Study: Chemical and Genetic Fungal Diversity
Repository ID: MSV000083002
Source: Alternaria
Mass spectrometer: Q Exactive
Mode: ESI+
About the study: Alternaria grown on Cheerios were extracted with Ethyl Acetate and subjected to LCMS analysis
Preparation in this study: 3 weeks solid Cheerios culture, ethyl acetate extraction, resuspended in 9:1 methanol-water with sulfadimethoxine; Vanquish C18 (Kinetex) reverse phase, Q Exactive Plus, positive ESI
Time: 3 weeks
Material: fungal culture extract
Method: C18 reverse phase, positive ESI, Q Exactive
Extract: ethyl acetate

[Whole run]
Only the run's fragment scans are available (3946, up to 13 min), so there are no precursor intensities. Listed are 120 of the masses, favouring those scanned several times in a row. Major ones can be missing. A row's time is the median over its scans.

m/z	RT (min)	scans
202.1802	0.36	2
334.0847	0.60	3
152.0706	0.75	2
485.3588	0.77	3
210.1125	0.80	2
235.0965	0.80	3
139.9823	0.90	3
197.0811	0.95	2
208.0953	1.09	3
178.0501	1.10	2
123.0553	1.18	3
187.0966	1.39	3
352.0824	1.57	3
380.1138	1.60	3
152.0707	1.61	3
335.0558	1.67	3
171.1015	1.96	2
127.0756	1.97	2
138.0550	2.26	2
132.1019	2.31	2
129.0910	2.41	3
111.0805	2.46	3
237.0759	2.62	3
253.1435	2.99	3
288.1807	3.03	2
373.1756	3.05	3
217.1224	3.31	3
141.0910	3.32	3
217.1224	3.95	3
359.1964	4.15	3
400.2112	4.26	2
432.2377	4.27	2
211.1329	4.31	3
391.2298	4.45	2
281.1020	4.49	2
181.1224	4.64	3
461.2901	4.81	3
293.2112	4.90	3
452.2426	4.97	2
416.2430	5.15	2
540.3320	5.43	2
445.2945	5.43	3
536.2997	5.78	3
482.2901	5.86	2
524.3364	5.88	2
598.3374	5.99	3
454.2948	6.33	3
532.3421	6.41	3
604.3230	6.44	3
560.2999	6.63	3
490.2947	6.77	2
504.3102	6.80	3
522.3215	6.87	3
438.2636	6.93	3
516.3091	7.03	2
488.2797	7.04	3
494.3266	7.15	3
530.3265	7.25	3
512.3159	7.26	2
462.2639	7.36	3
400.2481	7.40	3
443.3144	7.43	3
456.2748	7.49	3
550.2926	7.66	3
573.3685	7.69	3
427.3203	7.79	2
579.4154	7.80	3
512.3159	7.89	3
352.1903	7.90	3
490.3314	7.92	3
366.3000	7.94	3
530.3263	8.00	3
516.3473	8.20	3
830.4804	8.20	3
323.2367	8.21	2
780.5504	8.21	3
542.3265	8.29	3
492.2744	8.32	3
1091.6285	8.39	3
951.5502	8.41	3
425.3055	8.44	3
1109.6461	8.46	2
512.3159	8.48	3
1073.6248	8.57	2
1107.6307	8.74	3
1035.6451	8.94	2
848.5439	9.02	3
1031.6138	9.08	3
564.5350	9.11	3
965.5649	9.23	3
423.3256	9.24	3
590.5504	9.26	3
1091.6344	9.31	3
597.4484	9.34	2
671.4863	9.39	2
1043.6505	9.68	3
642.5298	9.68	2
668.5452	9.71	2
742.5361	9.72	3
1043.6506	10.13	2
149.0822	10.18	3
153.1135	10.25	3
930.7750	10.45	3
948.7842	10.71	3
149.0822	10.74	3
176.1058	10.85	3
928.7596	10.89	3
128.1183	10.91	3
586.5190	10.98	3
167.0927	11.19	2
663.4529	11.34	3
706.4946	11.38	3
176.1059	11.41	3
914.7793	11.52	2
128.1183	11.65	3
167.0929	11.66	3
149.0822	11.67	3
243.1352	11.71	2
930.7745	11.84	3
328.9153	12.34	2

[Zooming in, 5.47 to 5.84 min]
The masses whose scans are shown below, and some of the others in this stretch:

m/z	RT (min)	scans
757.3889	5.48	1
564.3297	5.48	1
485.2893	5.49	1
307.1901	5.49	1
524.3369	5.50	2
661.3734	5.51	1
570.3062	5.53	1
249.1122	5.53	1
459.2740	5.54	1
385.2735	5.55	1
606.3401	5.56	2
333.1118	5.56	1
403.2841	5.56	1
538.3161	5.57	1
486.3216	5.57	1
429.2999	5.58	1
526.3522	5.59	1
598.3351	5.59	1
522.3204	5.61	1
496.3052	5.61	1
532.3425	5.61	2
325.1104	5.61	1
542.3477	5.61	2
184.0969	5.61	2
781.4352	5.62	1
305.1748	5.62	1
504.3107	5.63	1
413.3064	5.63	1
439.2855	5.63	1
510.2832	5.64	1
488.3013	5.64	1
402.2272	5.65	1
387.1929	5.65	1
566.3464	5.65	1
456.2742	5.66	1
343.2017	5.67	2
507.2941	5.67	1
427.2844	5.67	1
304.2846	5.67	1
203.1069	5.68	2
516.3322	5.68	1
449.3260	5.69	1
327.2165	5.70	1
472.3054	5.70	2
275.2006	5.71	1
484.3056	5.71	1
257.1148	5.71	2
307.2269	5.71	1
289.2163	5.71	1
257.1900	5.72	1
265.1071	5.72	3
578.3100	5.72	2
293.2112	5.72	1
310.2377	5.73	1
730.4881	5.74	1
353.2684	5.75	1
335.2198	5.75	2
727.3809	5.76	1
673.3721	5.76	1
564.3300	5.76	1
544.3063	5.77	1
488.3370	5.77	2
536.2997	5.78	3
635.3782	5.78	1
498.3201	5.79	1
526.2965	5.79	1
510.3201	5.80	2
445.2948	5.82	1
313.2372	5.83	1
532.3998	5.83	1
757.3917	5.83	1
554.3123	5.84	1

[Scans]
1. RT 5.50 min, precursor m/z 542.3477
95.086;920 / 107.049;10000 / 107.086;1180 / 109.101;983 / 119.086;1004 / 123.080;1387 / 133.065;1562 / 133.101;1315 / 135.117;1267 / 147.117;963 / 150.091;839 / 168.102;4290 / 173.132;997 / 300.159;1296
Best ion formula, uncertain: C32H48NO6+.
Peaks:
  300.159: C18H22NO3+
  173.132: C13H17+
  168.102: C9H14NO2+
  150.091: C9H12NO+
  133.065: C9H9O+
  123.080: C8H11O+
  119.086: C9H11+
  109.101: C8H13+
  107.086: C8H11+
  107.049: C7H7O+
  95.086: C7H11+

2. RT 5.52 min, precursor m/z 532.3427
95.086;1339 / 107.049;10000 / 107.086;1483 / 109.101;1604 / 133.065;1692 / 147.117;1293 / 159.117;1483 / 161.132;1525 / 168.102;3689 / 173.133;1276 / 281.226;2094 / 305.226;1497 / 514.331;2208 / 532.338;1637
Neutral losses: H2O to 514.331. Formula candidates: C34H46NO4+, score 0.89. Assuming C34H46NO4+: fragments: 514.331 C34H44NO3+, 305.226 C23H29+, 281.226 C21H29+, 173.133 C13H17+, 168.102 C9H14NO2+, 161.132 C12H17+, 159.117 C12H15+, 133.065 C9H9O+, 109.101 C8H13+, 107.086 C8H11+, 107.049 C7H7O+, 95.086 C7H11+.

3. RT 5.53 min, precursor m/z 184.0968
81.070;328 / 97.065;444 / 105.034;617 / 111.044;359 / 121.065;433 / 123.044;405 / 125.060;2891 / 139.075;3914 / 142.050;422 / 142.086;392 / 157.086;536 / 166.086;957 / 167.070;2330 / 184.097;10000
Ion formula C9H14NO3+; adduct and structure open.
Peaks:
  184.097: C9H14NO3+ precursor
  167.070: C9H11O3+ (loss of NH3)
  166.086: C9H12NO2+ (loss of H2O)
  157.086: C8H13O3+ (loss of HCN)
  142.086: C7H12NO2+ (loss of C2H2O)
  142.050: C6H8NO3+ (loss of C3H6)
  139.075: C8H11O2+ (loss of CH3NO)
  125.060: C7H9O2+ (loss of C2H5NO)
  123.044: C7H7O2+ (loss of C2H7NO)
  121.065: C8H9O+ (loss of CH5NO2)
  111.044: C6H7O2+ (loss of C3H7NO)
  105.034: C7H5O+
  97.065: C6H9O+ (loss of C3H5NO2)
  81.070: C6H9+ (loss of C3H5NO3)

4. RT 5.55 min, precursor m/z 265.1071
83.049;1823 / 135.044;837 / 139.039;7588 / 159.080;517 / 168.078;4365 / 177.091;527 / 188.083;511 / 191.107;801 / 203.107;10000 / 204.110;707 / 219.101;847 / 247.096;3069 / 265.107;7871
[M+H]+ of C14H16O5; a weak lead is COc1cc(C(C)C2OC(=O)C=C2C)oc(=O)c1C or something close to it.
Peaks:
  265.107: C14H17O5+ precursor
  247.096: C14H15O4+ (loss of H2O)
  219.101: C13H15O3+ (loss of CH2O2)
  203.107: C13H15O2+ (loss of CH2O3)
  191.107: C12H15O2+ (loss of C2H2O3)
  177.091: C11H13O2+ (loss of C3H4O3)
  168.078: C9H12O3+•
  159.080: C11H11O+ (loss of C3H6O4)
  139.039: C7H7O3+ (loss of C7H10O2)
  135.044: C8H7O2+ (loss of C6H10O3)
  83.049: C5H7O+ (loss of C9H10O4)
Ranked candidates for C14H16O5 [M+H]+:
  COc1cc(C(C)C2OC(=O)C=C2C)oc(=O)c1C (0.16)
  something else (0.84)

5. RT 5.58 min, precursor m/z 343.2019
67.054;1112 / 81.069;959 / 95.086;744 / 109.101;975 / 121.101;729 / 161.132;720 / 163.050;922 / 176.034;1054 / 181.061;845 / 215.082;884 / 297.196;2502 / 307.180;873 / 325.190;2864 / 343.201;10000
C20H27N2O3+; most likely C20H26N2O3 as [M+H]+. No structure assigned.
Peaks:
  343.201: C20H27N2O3+ precursor
  325.190: C20H25N2O2+ (loss of H2O)
  307.180: C20H23N2O+ (loss of 2 H2O)
  297.196: C19H25N2O+ (loss of CH2O2)
  215.082: C12H11N2O2+ (loss of C8H16O)
  181.061: C8H9N2O3+ (loss of C12H18)
  176.034: C9H6NO3+ (loss of C11H21N)
  163.050: C8H7N2O2+ (loss of C12H20O)
  161.132: C12H17+ (loss of C8H10N2O3)
  109.101: C8H13+
  95.086: C7H11+
  81.069: C6H9+
  67.054: C5H7+

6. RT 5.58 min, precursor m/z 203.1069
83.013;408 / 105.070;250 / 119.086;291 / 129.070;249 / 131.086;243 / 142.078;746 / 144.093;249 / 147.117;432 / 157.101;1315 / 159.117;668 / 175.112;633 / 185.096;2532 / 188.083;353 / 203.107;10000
Ion formula C13H15O2+; adduct and structure open.
Peaks:
  203.107: C13H15O2+ precursor
  188.083: C12H12O2+•
  185.096: C13H13O+ (loss of H2O)
  175.112: C12H15O+ (loss of CO)
  159.117: C12H15+ (loss of CO2)
  157.101: C12H13+ (loss of CH2O2)
  142.078: C11H10+•
  131.086: C10H11+ (loss of C3H4O2)
  129.070: C10H9+ (loss of C3H6O2)
  119.086: C9H11+ (loss of C4H4O2)
  105.070: C8H9+ (loss of C5H6O2)
  83.013: C4H3O2+ (loss of C9H12)

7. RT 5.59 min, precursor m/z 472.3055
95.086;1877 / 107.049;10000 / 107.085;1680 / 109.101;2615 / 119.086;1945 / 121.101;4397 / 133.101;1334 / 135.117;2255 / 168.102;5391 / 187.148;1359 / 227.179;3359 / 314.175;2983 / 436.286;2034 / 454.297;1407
Ion formula C28H42NO5+; adduct and structure open.
Peaks:
  436.286: C28H38NO3+ (loss of 2 H2O)
  314.175: C19H24NO3+ (loss of C9H18O2)
  227.179: C17H23+
  187.148: C14H19+
  168.102: C9H14NO2+
  119.086: C9H11+
  109.101: C8H13+
  107.085: C8H11+
  107.049: C7H7O+
  95.086: C7H11+

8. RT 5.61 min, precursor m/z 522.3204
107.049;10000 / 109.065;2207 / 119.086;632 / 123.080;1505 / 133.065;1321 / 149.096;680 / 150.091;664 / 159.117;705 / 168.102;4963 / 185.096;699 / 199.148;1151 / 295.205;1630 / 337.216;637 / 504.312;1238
Ion formula C32H44NO5+; adduct and structure open.
Peaks:
  504.312: C32H42NO4+ (loss of H2O)
  337.216: C23H29O2+ (loss of C9H15NO3)
  295.205: C21H27O+
  199.148: C15H19+
  185.096: C13H13O+
  168.102: C9H14NO2+
  159.117: C12H15+
  150.091: C9H12NO+
  149.096: C10H13O+
  133.065: C9H9O+
  123.080: C8H11O+
  119.086: C9H11+
  109.065: C7H9O+
  107.049: C7H7O+

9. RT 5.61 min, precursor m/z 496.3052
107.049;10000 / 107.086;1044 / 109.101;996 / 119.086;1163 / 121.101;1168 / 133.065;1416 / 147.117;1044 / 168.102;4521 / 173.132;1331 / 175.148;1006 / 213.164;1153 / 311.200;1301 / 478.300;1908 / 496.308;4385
C30H42NO5+; most likely C30H41NO5 as [M+H]+. No structure assigned.
Peaks:
  496.308: C30H42NO5+ precursor
  311.200: C21H27O2+ (loss of C9H15NO3)
  213.164: C16H21+
  175.148: C13H19+
  173.132: C13H17+
  168.102: C9H14NO2+
  133.065: C9H9O+
  119.086: C9H11+
  109.101: C8H13+
  107.086: C8H11+
  107.049: C7H7O+

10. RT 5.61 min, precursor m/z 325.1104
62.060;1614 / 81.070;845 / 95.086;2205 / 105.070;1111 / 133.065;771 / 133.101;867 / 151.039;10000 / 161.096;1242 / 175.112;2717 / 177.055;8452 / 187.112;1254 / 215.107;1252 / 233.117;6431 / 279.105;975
Best ion formula, uncertain: C16H21O5S+.
Peaks:
  279.105: C15H19O3S+ (loss of CH2O2)
  233.117: C14H17O3+ (loss of C2H4O2S)
  215.107: C14H15O2+ (loss of C2H6O3S)
  187.112: C13H15O+ (loss of C3H6O4S)
  177.055: C10H9O3+ (loss of C6H12O2S)
  175.112: C12H15O+ (loss of C4H6O4S)
  161.096: C11H13O+ (loss of C5H8O4S)
  151.039: C8H7O3+ (loss of C8H14O2S)
  133.065: C9H9O+ (loss of C7H12O4S)
  105.070: C8H9+
  95.086: C7H11+
  81.070: C6H9+

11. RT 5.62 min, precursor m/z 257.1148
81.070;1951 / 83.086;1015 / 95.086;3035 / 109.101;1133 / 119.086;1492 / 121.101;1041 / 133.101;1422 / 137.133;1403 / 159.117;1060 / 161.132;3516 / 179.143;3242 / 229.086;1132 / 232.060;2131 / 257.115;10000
Ion formula C14H18NaO3+; adduct and structure open. Another ion of the same compound would help confirm this.
Peaks:
  257.115: C14H18NaO3+ precursor
  161.132: C12H17+ (loss of C2HNaO3)
  159.117: C12H15+ (loss of C2H3NaO3)
  137.133: C10H17+ (loss of C4HNaO3)
  119.086: C9H11+ (loss of C5H7NaO3)
  109.101: C8H13+ (loss of C6H5NaO3)
  95.086: C7H11+ (loss of C7H7NaO3)
  83.086: C6H11+ (loss of C8H7NaO3)
  81.070: C6H9+ (loss of C8H9NaO3)

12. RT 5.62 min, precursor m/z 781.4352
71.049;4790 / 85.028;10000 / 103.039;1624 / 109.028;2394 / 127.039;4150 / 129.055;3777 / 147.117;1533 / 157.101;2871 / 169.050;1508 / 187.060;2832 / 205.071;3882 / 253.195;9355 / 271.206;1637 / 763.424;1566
C41H65O14+; most likely C41H64O14 as [M+H]+. No structure assigned. Likely class: Steroids and steroid derivatives.
Peaks:
  763.424: C41H63O13+ (loss of H2O)
  271.206: C19H27O+
  253.195: C19H25+
  205.071: C8H13O6+
  187.060: C8H11O5+
  169.050: C8H9O4+
  157.101: C12H13+
  129.055: C6H9O3+
  127.039: C6H7O3+
  109.028: C6H5O2+
  103.039: C4H7O3+
  85.028: C4H5O2+
  71.049: C4H7O+

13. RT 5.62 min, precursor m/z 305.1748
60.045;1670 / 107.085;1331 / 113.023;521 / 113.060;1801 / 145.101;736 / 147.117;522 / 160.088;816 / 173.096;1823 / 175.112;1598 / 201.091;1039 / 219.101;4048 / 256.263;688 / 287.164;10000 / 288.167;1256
Ion formula C18H25O4+; adduct and structure open.
Peaks:
  287.164: C18H23O3+ (loss of H2O)
  219.101: C13H15O3+ (loss of C5H10O)
  201.091: C13H13O2+ (loss of C5H12O2)
  175.112: C12H15O+ (loss of C6H10O3)
  173.096: C12H13O+ (loss of C6H12O3)
  145.101: C11H13+ (loss of C7H12O4)
  113.060: C6H9O2+ (loss of C12H16O2)
  113.023: C5H5O3+ (loss of C13H20O)
  107.085: C8H11+ (loss of C10H14O4)

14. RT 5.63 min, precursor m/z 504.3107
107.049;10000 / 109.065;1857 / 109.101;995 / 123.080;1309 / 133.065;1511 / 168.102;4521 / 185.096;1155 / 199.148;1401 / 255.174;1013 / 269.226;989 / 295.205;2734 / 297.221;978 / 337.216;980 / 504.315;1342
Ion formula C32H42NO4+; adduct and structure open. Another ion of the same compound would help confirm this.
Peaks:
  504.315: C32H42NO4+ precursor
  337.216: C23H29O2+ (loss of C9H13NO2)
  297.221: C21H29O+
  295.205: C21H27O+
  269.226: C20H29+
  255.174: C18H23O+
  199.148: C15H19+
  185.096: C13H13O+
  168.102: C9H14NO2+
  133.065: C9H9O+
  123.080: C8H11O+
  109.101: C8H13+
  109.065: C7H9O+
  107.049: C7H7O+

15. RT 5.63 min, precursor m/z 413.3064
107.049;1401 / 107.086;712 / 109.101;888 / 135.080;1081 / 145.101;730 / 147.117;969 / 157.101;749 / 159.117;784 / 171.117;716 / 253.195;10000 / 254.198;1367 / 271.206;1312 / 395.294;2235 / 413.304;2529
Ion formula C27H41O3+; adduct and structure open.
Peaks:
  413.304: C27H41O3+ precursor
  395.294: C27H39O2+ (loss of H2O)
  271.206: C19H27O+ (loss of C8H14O2)
  253.195: C19H25+ (loss of C8H16O3)
  171.117: C13H15+
  159.117: C12H15+
  157.101: C12H13+
  145.101: C11H13+
  135.080: C9H11O+
  109.101: C8H13+
  107.086: C8H11+
  107.049: C7H7O+

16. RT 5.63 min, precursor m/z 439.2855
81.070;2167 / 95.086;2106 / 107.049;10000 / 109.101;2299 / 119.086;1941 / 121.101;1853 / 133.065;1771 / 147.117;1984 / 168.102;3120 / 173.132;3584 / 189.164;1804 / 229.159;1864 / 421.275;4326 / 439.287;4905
Best ion formula, uncertain: C28H39O4+. This scan alone may not settle the call.
Peaks:
  439.287: C28H39O4+ precursor
  421.275: C28H37O3+ (loss of H2O)
  229.159: C16H21O+
  189.164: C14H21+
  173.132: C13H17+
  133.065: C9H9O+
  119.086: C9H11+
  109.101: C8H13+
  107.049: C7H7O+
  95.086: C7H11+
  81.070: C6H9+

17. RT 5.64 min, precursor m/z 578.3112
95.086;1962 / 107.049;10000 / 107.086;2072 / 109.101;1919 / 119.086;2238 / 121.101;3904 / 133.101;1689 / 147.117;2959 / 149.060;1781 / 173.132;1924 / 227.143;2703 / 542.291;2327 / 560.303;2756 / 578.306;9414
Neutral losses: 2 H2O to 542.291. Formula candidates: C34H44NO7+, score 0.90. Assuming C34H44NO7+: fragments: 560.303 C34H42NO6+, 542.291 C34H40NO5+, 227.143 C16H19O+, 173.132 C13H17+, 149.060 C9H9O2+, 119.086 C9H11+, 109.101 C8H13+, 107.086 C8H11+, 107.049 C7H7O+, 95.086 C7H11+.

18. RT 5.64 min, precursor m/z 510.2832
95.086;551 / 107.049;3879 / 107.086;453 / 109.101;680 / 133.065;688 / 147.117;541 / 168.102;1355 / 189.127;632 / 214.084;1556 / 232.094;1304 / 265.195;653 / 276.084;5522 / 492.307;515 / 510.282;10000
Formula candidates: C23H45NO9P+, score 0.52. If right, neutral C23H44NO9P, [M+H]+. Assuming C23H45NO9P+: fragment formulas: 276.084 C7H19NO8P+, 265.195 C20H25+, 232.094 C6H19NO6P+, 214.084 C6H17NO5P+, 189.127 C13H17O+, 168.102 C9H14NO2+, 133.065 C9H9O+, 109.101 C8H13+, 107.086 C8H11+, 107.049 C7H7O+, 95.086 C7H11+.

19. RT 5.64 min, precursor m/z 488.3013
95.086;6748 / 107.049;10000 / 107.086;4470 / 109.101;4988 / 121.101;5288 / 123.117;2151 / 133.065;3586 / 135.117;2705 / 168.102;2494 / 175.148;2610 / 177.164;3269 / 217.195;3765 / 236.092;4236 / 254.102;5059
Best ion formula, uncertain: C28H42NO6+. This scan alone may not settle the call.
Peaks:
  254.102: C12H16NO5+
  236.092: C12H14NO4+
  217.195: C16H25+
  177.164: C13H21+
  175.148: C13H19+
  168.102: C9H14NO2+
  133.065: C9H9O+
  123.117: C9H15+
  109.101: C8H13+
  107.086: C8H11+
  107.049: C7H7O+
  95.086: C7H11+

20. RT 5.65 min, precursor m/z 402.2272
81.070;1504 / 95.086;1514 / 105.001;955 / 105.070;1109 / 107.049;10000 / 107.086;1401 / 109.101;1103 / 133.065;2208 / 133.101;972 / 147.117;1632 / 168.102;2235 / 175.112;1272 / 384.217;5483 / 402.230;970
Ion formula C23H32NO5+; adduct and structure open.
Peaks:
  402.230: C23H32NO5+ precursor
  384.217: C23H30NO4+ (loss of H2O)
  175.112: C12H15O+
  168.102: C9H14NO2+
  133.065: C9H9O+
  109.101: C8H13+
  107.086: C8H11+
  107.049: C7H7O+
  105.070: C8H9+
  95.086: C7H11+
  81.070: C6H9+

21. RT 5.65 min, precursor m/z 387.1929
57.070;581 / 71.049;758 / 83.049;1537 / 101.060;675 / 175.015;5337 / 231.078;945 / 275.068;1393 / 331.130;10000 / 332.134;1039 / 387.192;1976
Best ion formula, uncertain: C21H27N2O5+.

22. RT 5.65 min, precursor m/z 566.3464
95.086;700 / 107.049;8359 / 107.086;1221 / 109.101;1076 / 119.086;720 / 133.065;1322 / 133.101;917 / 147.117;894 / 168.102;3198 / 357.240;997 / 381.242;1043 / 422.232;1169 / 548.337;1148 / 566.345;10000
Neutral losses: H2O to 548.337. Formula candidates: C34H48NO6+, score 0.86. Assuming C34H48NO6+: peaks explained: 548.337 C34H46NO5+, 422.232 C26H32NO4+, 381.242 C25H33O3+, 168.102 C9H14NO2+, 133.065 C9H9O+, 119.086 C9H11+, 109.101 C8H13+, 107.086 C8H11+, 107.049 C7H7O+, 95.086 C7H11+.

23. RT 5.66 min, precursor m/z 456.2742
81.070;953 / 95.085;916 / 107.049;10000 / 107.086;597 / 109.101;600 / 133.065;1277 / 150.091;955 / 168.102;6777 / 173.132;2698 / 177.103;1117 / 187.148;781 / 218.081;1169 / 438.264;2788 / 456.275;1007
Ion formula C27H38NO5+; adduct and structure open.
Peaks:
  456.275: C27H38NO5+ precursor
  438.264: C27H36NO4+ (loss of H2O)
  218.081: C12H12NO3+
  187.148: C14H19+
  173.132: C13H17+
  168.102: C9H14NO2+
  150.091: C9H12NO+
  133.065: C9H9O+
  109.101: C8H13+
  107.086: C8H11+
  107.049: C7H7O+
  95.085: C7H11+
  81.070: C6H9+

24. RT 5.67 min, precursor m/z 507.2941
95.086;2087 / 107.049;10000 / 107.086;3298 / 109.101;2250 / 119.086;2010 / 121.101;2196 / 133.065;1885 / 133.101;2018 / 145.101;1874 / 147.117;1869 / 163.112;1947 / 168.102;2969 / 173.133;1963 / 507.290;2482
C28H43O8+; most likely C28H42O8 as [M+H]+. No structure assigned.
Peaks:
  507.290: C28H43O8+ precursor
  173.133: C13H17+
  163.112: C11H15O+
  145.101: C11H13+
  133.065: C9H9O+
  119.086: C9H11+
  109.101: C8H13+
  107.086: C8H11+
  107.049: C7H7O+
  95.086: C7H11+

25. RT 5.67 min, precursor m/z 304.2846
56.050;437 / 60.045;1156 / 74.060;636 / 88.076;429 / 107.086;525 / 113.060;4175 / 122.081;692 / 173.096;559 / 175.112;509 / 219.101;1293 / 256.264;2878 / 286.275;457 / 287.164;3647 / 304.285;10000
[M+H]+ of C17H37NO3; a weak lead is N,N-bis(2-hydroxyethyl)tridecan-1-amine oxide, CCCCCCCCCCCCC[N+]([O-])(CCO)CCO or something close to it.
Peaks:
  304.285: C17H38NO3+ precursor
  286.275: C17H36NO2+ (loss of H2O)
  256.264: C16H34NO+ (loss of CH4O2)
  122.081: C4H12NO3+ (loss of C13H26)
  113.060: C6H9O2+
  107.086: C8H11+
  88.076: C4H10NO+
  74.060: C3H8NO+
  60.045: C2H6NO+
  56.050: C3H6N+

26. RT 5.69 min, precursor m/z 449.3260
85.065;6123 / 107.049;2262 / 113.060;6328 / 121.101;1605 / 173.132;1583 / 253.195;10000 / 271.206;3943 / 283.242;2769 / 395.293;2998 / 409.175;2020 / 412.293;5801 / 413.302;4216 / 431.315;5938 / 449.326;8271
Best ion formula, uncertain: C27H45O5+.
Peaks:
  449.326: C27H45O5+ precursor
  431.315: C27H43O4+ (loss of H2O)
  395.293: C27H39O2+ (loss of 3 H2O)
  283.242: C21H31+ (loss of C6H14O5)
  271.206: C19H27O+ (loss of C8H18O4)
  173.132: C13H17+
  113.060: C6H9O2+
  107.049: C7H7O+
  85.065: C5H9O+

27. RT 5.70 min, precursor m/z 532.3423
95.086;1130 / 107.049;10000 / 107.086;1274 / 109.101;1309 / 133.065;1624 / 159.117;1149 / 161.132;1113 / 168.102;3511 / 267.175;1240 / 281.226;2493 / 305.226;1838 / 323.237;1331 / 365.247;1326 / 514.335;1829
Precursor ion composition C34H46NO4+; no structure assigned.
Peaks:
  365.247: C25H33O2+ (loss of C9H13NO2)
  323.237: C23H31O+
  305.226: C23H29+
  281.226: C21H29+
  267.175: C19H23O+
  168.102: C9H14NO2+
  161.132: C12H17+
  159.117: C12H15+
  133.065: C9H9O+
  109.101: C8H13+
  107.086: C8H11+
  107.049: C7H7O+
  95.086: C7H11+

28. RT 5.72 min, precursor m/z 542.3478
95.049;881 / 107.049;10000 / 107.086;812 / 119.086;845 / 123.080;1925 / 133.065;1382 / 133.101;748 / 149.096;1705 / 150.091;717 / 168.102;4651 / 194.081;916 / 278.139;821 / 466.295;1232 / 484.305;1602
Best ion formula, uncertain: C32H48NO6+.
Peaks:
  484.305: C29H42NO5+ (loss of C3H6O)
  466.295: C29H40NO4+ (loss of C3H8O2)
  278.139: C15H20NO4+
  194.081: C10H12NO3+
  168.102: C9H14NO2+
  150.091: C9H12NO+
  149.096: C10H13O+
  133.065: C9H9O+
  123.080: C8H11O+
  119.086: C9H11+
  107.086: C8H11+
  107.049: C7H7O+
  95.049: C6H7O+

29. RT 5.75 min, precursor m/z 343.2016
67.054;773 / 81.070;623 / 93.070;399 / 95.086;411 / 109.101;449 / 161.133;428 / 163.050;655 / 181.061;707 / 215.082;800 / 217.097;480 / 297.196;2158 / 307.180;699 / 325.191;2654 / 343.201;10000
C20H27N2O3+; most likely C20H26N2O3 as [M+H]+. No structure assigned.
Peaks:
  343.201: C20H27N2O3+ precursor
  325.191: C20H25N2O2+ (loss of H2O)
  307.180: C20H23N2O+ (loss of 2 H2O)
  297.196: C19H25N2O+ (loss of CH2O2)
  217.097: C12H13N2O2+ (loss of C8H14O)
  215.082: C12H11N2O2+ (loss of C8H16O)
  181.061: C8H9N2O3+ (loss of C12H18)
  163.050: C8H7N2O2+ (loss of C12H20O)
  161.133: C12H17+ (loss of C8H10N2O3)
  109.101: C8H13+
  95.086: C7H11+
  93.070: C7H9+
  81.070: C6H9+
  67.054: C5H7+

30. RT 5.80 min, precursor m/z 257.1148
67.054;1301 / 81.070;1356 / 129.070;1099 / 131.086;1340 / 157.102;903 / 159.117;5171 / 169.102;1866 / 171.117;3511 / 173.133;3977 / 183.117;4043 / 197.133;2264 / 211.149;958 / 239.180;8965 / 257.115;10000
C14H18NaO3+; most likely C14H18O3 as [M+Na]+. No structure assigned.
Peaks:
  257.115: C14H18NaO3+ precursor
  183.117: C14H15+
  173.133: C13H17+ (loss of CHNaO3)
  171.117: C13H15+ (loss of CH3NaO3)
  169.102: C13H13+
  159.117: C12H15+ (loss of C2H3NaO3)
  157.102: C12H13+ (loss of C2H5NaO3)
  131.086: C10H11+ (loss of C4H7NaO3)
  129.070: C10H9+ (loss of C4H9NaO3)
  81.070: C6H9+ (loss of C8H9NaO3)
  67.054: C5H7+ (loss of C9H11NaO3)
Ranked candidates for C14H18O3 [M+Na]+:
  Stiripentol, CC(C)(C)C(O)C=Cc1ccc2c(c1)OCO2 (0.28)
  something else (0.72)

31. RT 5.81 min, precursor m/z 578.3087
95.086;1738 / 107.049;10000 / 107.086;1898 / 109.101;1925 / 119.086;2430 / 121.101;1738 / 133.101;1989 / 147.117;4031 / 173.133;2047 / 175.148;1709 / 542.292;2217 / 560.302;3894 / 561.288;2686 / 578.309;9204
Low-mass fragments fit 173.133 C13H17+, 119.086 C9H11+, 109.101 C8H13+, 107.086 C8H11+, 107.049 C7H7O+, 95.086 C7H11+.

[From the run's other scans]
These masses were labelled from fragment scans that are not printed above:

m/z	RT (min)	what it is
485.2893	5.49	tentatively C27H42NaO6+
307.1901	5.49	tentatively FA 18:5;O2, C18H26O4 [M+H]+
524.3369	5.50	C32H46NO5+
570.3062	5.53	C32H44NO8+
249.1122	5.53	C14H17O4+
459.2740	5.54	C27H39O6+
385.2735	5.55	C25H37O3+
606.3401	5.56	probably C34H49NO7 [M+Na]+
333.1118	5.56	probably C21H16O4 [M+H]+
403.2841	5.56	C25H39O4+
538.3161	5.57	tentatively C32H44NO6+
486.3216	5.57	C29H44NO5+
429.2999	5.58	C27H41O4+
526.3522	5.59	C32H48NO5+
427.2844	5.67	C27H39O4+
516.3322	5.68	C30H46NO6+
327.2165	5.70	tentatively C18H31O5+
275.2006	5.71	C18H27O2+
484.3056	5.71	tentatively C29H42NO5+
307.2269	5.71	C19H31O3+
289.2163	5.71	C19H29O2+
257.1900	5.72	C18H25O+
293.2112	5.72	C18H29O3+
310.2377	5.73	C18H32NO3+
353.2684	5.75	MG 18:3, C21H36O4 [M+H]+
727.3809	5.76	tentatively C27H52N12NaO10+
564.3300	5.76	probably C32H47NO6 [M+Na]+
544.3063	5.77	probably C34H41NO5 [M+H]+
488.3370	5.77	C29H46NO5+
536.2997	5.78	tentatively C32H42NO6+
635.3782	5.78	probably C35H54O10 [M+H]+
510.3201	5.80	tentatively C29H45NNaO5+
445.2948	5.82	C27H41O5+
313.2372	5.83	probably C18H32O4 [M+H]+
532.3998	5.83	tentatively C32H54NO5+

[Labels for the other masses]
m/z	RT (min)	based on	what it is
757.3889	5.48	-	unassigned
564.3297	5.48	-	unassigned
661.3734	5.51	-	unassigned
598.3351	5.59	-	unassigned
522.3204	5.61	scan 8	C32H44NO5+
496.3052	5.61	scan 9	probably C30H41NO5 [M+H]+
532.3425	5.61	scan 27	C34H46NO4+
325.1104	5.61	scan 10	tentatively C16H21O5S+
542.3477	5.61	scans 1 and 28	tentatively C32H48NO6+
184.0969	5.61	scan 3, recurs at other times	C9H14NO3+ (perhaps background, or a peak's tail)
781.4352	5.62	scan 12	probably C41H64O14 [M+H]+
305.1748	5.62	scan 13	C18H25O4+
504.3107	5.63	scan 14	probably C32H42NO4+
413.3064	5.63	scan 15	C27H41O3+
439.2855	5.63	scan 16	tentatively C28H39O4+
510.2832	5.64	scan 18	unassigned
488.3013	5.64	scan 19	tentatively C28H42NO6+
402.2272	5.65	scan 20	C23H32NO5+
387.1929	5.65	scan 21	tentatively C21H27N2O5+
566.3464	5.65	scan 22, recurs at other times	unassigned (perhaps background, or a peak's tail)
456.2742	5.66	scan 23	C27H38NO5+
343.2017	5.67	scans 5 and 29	probably C20H26N2O3 [M+H]+
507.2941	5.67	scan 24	probably C28H42O8 [M+H]+
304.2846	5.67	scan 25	tentatively N,N-bis(2-hydroxyethyl)tridecan-1-amine oxide or an isomer, C17H37NO3 [M+H]+, usually a lab contaminant
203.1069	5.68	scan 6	C13H15O2+
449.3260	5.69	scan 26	tentatively C27H45O5+
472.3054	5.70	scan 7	C28H42NO5+
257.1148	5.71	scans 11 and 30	probably C14H18O3 [M+Na]+
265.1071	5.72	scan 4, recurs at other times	tentatively COc1cc(C(C)C2OC(=O)C=C2C)oc(=O)c1C or an isomer, C14H16O5 [M+H]+ (perhaps background, or a peak's tail)
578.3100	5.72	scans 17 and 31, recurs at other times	unassigned (perhaps background, or a peak's tail)
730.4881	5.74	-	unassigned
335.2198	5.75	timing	probably [M+Na]+ of the molecule that gives 313.2372 (C18H32O4)
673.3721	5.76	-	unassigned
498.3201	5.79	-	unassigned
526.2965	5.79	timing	probably [M+H-H2O]+ of the molecule that gives 544.3063 (C34H41NO5)
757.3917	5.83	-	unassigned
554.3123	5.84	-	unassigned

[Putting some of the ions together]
- At 5.77 min, 2 masses probably come from one molecule, C34H41NO5: 544.3063 [M+H]+ and 526.2965 [M+H-H2O]+.
- At 5.83 min, 2 masses probably come from one molecule, C18H32O4: 313.2372 [M+H]+ and 335.2198 [M+Na]+.